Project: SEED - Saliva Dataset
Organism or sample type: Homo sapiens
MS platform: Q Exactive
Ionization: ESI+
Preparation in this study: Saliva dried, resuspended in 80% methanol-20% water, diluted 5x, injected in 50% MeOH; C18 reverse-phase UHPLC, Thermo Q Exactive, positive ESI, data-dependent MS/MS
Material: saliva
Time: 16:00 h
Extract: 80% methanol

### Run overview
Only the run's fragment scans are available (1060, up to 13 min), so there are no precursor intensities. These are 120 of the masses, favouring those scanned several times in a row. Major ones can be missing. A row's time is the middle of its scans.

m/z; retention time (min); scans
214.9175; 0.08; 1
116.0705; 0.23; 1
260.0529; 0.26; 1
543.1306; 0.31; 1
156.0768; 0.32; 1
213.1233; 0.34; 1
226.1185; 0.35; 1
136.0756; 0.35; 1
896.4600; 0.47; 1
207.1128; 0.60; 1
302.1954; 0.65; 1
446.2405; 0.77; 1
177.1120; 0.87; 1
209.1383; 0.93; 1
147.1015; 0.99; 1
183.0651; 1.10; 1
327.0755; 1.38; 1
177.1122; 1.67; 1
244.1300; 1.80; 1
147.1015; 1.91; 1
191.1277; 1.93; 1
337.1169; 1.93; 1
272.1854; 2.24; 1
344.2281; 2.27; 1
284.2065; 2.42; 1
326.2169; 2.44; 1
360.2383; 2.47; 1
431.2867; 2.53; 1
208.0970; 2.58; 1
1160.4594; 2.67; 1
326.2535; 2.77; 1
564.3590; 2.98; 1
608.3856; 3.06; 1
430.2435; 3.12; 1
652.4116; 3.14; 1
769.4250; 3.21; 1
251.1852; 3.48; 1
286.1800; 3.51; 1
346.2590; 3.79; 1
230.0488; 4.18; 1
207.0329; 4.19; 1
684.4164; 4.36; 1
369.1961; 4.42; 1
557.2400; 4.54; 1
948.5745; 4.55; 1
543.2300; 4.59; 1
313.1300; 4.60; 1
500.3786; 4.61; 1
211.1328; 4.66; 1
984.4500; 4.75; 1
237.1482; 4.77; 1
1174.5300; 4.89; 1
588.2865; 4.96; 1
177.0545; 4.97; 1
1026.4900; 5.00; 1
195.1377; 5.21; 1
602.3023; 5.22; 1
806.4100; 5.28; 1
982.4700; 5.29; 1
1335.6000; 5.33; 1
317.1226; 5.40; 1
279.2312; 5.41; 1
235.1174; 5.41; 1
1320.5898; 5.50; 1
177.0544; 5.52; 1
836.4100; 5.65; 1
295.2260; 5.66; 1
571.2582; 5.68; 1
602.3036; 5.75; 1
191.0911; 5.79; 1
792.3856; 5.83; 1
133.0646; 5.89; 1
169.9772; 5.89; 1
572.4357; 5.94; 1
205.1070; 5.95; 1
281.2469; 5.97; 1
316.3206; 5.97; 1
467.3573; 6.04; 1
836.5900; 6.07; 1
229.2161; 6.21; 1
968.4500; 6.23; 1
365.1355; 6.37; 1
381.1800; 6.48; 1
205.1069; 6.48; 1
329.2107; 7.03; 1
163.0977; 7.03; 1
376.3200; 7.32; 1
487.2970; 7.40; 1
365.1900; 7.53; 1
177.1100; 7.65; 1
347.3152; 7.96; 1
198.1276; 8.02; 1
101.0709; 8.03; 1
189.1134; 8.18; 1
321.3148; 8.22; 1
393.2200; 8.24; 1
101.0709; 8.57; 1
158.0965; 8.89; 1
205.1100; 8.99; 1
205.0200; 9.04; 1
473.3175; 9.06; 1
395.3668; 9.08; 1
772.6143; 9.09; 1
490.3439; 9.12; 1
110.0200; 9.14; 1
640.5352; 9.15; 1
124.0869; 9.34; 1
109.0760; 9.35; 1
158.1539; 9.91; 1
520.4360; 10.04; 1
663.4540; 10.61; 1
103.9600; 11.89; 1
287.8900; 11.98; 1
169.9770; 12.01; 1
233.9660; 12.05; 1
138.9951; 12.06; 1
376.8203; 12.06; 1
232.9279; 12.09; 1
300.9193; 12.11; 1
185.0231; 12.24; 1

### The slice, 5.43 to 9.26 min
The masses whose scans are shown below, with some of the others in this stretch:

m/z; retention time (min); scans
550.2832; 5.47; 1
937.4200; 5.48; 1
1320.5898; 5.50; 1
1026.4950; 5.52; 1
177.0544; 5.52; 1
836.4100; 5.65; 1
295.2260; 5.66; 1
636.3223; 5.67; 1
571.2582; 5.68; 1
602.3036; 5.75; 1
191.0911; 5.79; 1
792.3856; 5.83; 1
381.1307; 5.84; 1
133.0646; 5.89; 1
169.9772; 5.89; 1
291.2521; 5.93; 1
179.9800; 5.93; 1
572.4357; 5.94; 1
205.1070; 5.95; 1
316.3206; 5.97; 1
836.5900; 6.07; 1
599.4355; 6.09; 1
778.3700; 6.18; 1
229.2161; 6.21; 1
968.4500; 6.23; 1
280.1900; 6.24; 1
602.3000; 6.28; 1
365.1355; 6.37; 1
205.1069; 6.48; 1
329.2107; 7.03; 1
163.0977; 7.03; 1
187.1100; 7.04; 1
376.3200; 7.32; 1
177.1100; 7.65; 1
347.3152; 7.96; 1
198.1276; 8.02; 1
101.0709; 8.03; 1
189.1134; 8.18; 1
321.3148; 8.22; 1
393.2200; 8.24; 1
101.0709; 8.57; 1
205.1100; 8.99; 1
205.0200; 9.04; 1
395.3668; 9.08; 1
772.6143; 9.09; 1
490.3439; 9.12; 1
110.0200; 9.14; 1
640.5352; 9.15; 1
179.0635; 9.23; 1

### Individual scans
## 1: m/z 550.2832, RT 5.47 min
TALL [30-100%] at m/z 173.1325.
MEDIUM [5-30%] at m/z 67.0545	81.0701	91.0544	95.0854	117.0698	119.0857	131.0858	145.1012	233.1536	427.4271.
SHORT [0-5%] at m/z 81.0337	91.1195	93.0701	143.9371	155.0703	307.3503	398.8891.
Likely formula C25H40O12 ([M+NH4]+, ion C25H44NO12+).
Fragment ions:
233.1536: C15H21O2+
173.1325: C13H17+
155.0703: C8H11O3+
145.1012: C11H13+
131.0858: C10H11+
119.0857: C9H11+
117.0698: C9H9+
95.0854: C7H11+
93.0701: C7H9+
91.0544: C7H7+
81.0701: C6H9+
81.0337: C5H5O+
67.0545: C5H7+

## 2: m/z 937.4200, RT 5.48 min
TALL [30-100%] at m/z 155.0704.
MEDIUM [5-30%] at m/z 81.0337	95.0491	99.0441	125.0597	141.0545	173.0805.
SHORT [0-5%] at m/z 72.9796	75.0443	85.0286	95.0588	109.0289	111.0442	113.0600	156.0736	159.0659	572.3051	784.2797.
Low-mass fragments fit 155.0704 C8H11O3+, 141.0545 C7H9O3+, 125.0597 C7H9O2+, 99.0441 C5H7O2+, 95.0491 C6H7O+, 81.0337 C5H5O+. No formula scored well. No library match.

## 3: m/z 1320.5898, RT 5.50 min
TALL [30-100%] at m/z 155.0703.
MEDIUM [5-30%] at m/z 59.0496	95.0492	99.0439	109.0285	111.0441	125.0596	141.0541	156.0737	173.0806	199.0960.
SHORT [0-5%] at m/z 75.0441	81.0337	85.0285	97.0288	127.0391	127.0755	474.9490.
Low-mass fragments fit 155.0703 C8H11O3+, 125.0596 C7H9O2+, 111.0441 C6H7O2+, 109.0285 C6H5O2+, 99.0439 C5H7O2+, 95.0492 C6H7O+, 59.0496 C3H7O+. No formula scored well. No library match.

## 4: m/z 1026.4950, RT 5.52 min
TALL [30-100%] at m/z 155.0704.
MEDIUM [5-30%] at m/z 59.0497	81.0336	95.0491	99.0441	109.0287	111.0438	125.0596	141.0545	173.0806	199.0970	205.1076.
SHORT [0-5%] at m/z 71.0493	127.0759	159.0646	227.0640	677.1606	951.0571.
Low-mass fragments fit 155.0704 C8H11O3+, 141.0545 C7H9O3+, 125.0596 C7H9O2+, 111.0438 C6H7O2+, 109.0287 C6H5O2+, 99.0441 C5H7O2+, 95.0491 C6H7O+, 81.0336 C5H5O+, 59.0497 C3H7O+. No formula scored well. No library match.

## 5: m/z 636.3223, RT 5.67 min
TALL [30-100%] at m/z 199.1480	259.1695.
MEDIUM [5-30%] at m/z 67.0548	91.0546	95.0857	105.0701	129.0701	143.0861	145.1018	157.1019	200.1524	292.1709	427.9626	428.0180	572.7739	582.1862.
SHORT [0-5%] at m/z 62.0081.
Low-mass fragments fit 157.1019 C12H13+, 145.1018 C11H13+, 143.0861 C11H11+, 129.0701 C10H9+, 105.0701 C8H9+, 95.0857 C7H11+, 91.0546 C7H7+, 67.0548 C5H7+. No formula scored well. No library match.

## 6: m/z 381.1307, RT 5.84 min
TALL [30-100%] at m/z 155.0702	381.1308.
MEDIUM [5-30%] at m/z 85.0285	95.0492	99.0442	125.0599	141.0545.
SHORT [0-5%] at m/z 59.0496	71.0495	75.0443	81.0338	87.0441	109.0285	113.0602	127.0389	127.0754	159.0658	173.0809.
Best ion formula, uncertain: C20H22NaO6+. Another ion of the same compound would help confirm this.
Fragment ions:
381.1308: precursor
173.0809: C8H13O4+
155.0702: C8H11O3+
141.0545: C7H9O3+
127.0754: C7H11O2+
127.0389: C6H7O3+
125.0599: C7H9O2+
109.0285: C6H5O2+
99.0442: C5H7O2+
95.0492: C6H7O+
85.0285: C4H5O2+
81.0338: C5H5O+
75.0443: C3H7O2+
71.0495: C4H7O+

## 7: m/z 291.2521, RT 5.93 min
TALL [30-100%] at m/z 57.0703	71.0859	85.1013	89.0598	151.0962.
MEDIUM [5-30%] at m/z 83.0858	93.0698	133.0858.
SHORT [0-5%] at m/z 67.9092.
Likely 2-[2-(2-decoxyethoxy)ethoxy]ethanol, CCCCCCCCCCOCCOCCOCCO or a close isomer (C16H34O4, [M+H]+).
Fragment ions:
151.0962: C6H15O4+ (loss of C10H20)
93.0698: C7H9+
85.1013: C6H13+
83.0858: C6H11+
71.0859: C5H11+
57.0703: C4H9+

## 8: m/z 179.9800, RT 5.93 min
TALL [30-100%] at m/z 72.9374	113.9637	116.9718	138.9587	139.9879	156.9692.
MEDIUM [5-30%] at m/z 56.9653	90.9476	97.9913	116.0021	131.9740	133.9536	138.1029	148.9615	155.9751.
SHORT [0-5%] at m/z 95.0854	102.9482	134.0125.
Reads as inorganic or metal-containing ion.

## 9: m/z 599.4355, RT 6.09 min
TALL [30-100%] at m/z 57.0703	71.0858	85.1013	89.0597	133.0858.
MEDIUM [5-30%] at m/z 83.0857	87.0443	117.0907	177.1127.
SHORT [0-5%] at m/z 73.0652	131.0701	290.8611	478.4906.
Tentatively CCCCCCCCCCOCCOCCOCCOCCOCCOCCOCCOCCOCCOCCO or a related isomer (C30H62O11, [M+H]+).
Fragment ions:
177.1127: C8H17O4+
133.0858: C6H13O3+
117.0907: C6H13O2+
89.0597: C4H9O2+
87.0443: C4H7O2+
85.1013: C6H13+
83.0857: C6H11+
73.0652: C4H9O+
71.0858: C5H11+
57.0703: C4H9+

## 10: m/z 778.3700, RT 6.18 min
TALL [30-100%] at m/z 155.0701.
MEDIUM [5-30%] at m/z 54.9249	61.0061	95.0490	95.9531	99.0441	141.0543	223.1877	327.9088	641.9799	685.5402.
Best ion formula, uncertain: C32H60NO20+. Another ion of the same compound would help confirm this.
Fragment ions:
155.0701: C8H11O3+
141.0543: C7H9O3+
99.0441: C5H7O2+
95.0490: C6H7O+

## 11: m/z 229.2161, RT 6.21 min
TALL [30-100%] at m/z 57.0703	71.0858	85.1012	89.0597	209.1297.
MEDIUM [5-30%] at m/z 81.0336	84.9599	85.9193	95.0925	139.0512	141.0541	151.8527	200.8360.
Likely formula C14H28O2 ([M+H]+, ion C14H29O2+).
Fragment ions:
85.1012: C6H13+ (loss of C8H16O2)
71.0858: C5H11+ (loss of C9H18O2)
57.0703: C4H9+ (loss of C10H20O2)

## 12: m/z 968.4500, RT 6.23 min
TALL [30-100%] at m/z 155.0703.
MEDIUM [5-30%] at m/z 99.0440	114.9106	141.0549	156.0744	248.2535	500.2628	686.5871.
Low-mass fragments fit 155.0703 C8H11O3+, 141.0549 C7H9O3+, 99.0440 C5H7O2+. No formula scored well. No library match.

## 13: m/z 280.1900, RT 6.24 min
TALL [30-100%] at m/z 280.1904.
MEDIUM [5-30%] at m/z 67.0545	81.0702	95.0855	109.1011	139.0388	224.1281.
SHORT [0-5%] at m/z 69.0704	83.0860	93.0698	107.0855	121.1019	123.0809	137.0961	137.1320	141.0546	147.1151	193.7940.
Best ion formula, uncertain: C16H26NO3+. A better scan would help confirm this.
Fragment ions:
280.1904: precursor
224.1281: C12H18NO3+ (loss of C4H8)
141.0546: C7H9O3+ (loss of C9H17N)
139.0388: C7H7O3+ (loss of C9H19N)
137.1320: C10H17+ (loss of C6H9NO3)
137.0961: C9H13O+ (loss of C7H13NO2)
123.0809: C8H11O+ (loss of C8H15NO2)
121.1019: C9H13+ (loss of C7H13NO3)
109.1011: C8H13+ (loss of C8H13NO3)
107.0855: C8H11+ (loss of C8H15NO3)
95.0855: C7H11+ (loss of C9H15NO3)
93.0698: C7H9+ (loss of C9H17NO3)
83.0860: C6H11+ (loss of C10H15NO3)
81.0702: C6H9+ (loss of C10H17NO3)
69.0704: C5H9+
67.0545: C5H7+

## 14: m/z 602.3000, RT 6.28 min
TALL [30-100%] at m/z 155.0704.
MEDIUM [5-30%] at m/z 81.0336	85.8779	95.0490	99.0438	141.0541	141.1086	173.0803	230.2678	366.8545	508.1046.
Likely formula C25H44O15 ([M+NH4]+, ion C25H48NO15+).
Fragment ions:
173.0803: C8H13O4+
155.0704: C8H11O3+
141.0541: C7H9O3+
99.0438: C5H7O2+
95.0490: C6H7O+
81.0336: C5H5O+

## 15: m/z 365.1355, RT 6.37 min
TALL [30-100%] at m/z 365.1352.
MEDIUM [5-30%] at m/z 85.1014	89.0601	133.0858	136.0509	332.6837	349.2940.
The ion is C20H22NaO5+. Another ion of the same compound would help confirm this.

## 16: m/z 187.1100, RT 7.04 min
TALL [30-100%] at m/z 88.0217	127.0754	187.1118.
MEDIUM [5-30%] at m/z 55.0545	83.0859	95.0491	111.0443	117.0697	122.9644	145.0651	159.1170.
Low-mass fragments fit 159.1170 C12H15+, 117.0697 C9H9+, 95.0491 C6H7O+, 83.0859 C6H11+, 55.0545 C4H7+. No formula scored well. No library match.

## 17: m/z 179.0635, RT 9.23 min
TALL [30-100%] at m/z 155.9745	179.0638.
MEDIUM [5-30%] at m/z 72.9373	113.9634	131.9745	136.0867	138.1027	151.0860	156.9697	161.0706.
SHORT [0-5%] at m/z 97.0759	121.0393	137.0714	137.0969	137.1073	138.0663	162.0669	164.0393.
No formula scored well. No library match.

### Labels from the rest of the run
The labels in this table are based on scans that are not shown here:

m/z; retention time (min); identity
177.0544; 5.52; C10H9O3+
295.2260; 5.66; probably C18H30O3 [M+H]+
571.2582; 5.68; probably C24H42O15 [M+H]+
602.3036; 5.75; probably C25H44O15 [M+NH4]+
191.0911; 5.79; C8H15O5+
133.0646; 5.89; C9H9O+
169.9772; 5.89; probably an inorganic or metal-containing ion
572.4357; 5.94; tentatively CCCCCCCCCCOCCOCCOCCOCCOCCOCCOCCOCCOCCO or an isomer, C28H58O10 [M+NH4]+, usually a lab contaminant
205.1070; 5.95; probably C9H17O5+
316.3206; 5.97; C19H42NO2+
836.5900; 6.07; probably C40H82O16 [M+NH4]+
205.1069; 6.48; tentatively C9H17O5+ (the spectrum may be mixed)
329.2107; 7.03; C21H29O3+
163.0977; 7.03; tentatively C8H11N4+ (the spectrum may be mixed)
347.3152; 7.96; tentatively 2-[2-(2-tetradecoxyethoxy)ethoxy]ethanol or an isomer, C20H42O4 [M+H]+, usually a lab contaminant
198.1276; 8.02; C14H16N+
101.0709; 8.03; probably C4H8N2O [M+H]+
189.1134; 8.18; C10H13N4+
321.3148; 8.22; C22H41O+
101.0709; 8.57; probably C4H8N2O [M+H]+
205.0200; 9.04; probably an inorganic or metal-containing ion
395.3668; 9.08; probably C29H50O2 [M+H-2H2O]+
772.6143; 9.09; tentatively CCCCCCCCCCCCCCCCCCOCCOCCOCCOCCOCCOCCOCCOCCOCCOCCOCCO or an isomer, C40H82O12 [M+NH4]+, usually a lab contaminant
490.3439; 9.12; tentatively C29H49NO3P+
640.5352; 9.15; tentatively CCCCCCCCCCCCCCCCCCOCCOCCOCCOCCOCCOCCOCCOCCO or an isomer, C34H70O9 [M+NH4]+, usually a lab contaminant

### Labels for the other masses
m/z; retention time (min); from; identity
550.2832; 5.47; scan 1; probably C25H40O12 [M+NH4]+
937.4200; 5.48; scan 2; unknown
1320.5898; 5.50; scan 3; unknown
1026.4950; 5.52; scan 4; unknown
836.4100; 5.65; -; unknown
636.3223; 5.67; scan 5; unknown
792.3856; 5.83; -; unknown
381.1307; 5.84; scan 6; tentatively C20H22NaO6+
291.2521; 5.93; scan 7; likely 2-[2-(2-decoxyethoxy)ethoxy]ethanol or an isomer, C16H34O4 [M+H]+, usually a lab contaminant
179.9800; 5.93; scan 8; probably an inorganic or metal-containing ion
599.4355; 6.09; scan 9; tentatively CCCCCCCCCCOCCOCCOCCOCCOCCOCCOCCOCCOCCOCCO or an isomer, C30H62O11 [M+H]+, usually a lab contaminant
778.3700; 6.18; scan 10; tentatively C32H60NO20+
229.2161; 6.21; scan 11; probably C14H28O2 [M+H]+
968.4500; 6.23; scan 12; unknown
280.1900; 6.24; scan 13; tentatively C16H26NO3+
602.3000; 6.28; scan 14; probably C25H44O15 [M+NH4]+
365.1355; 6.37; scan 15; probably C20H22NaO5+
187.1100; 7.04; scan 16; unknown
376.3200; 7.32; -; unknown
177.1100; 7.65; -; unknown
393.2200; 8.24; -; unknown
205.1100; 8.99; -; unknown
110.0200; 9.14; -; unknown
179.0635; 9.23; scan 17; unknown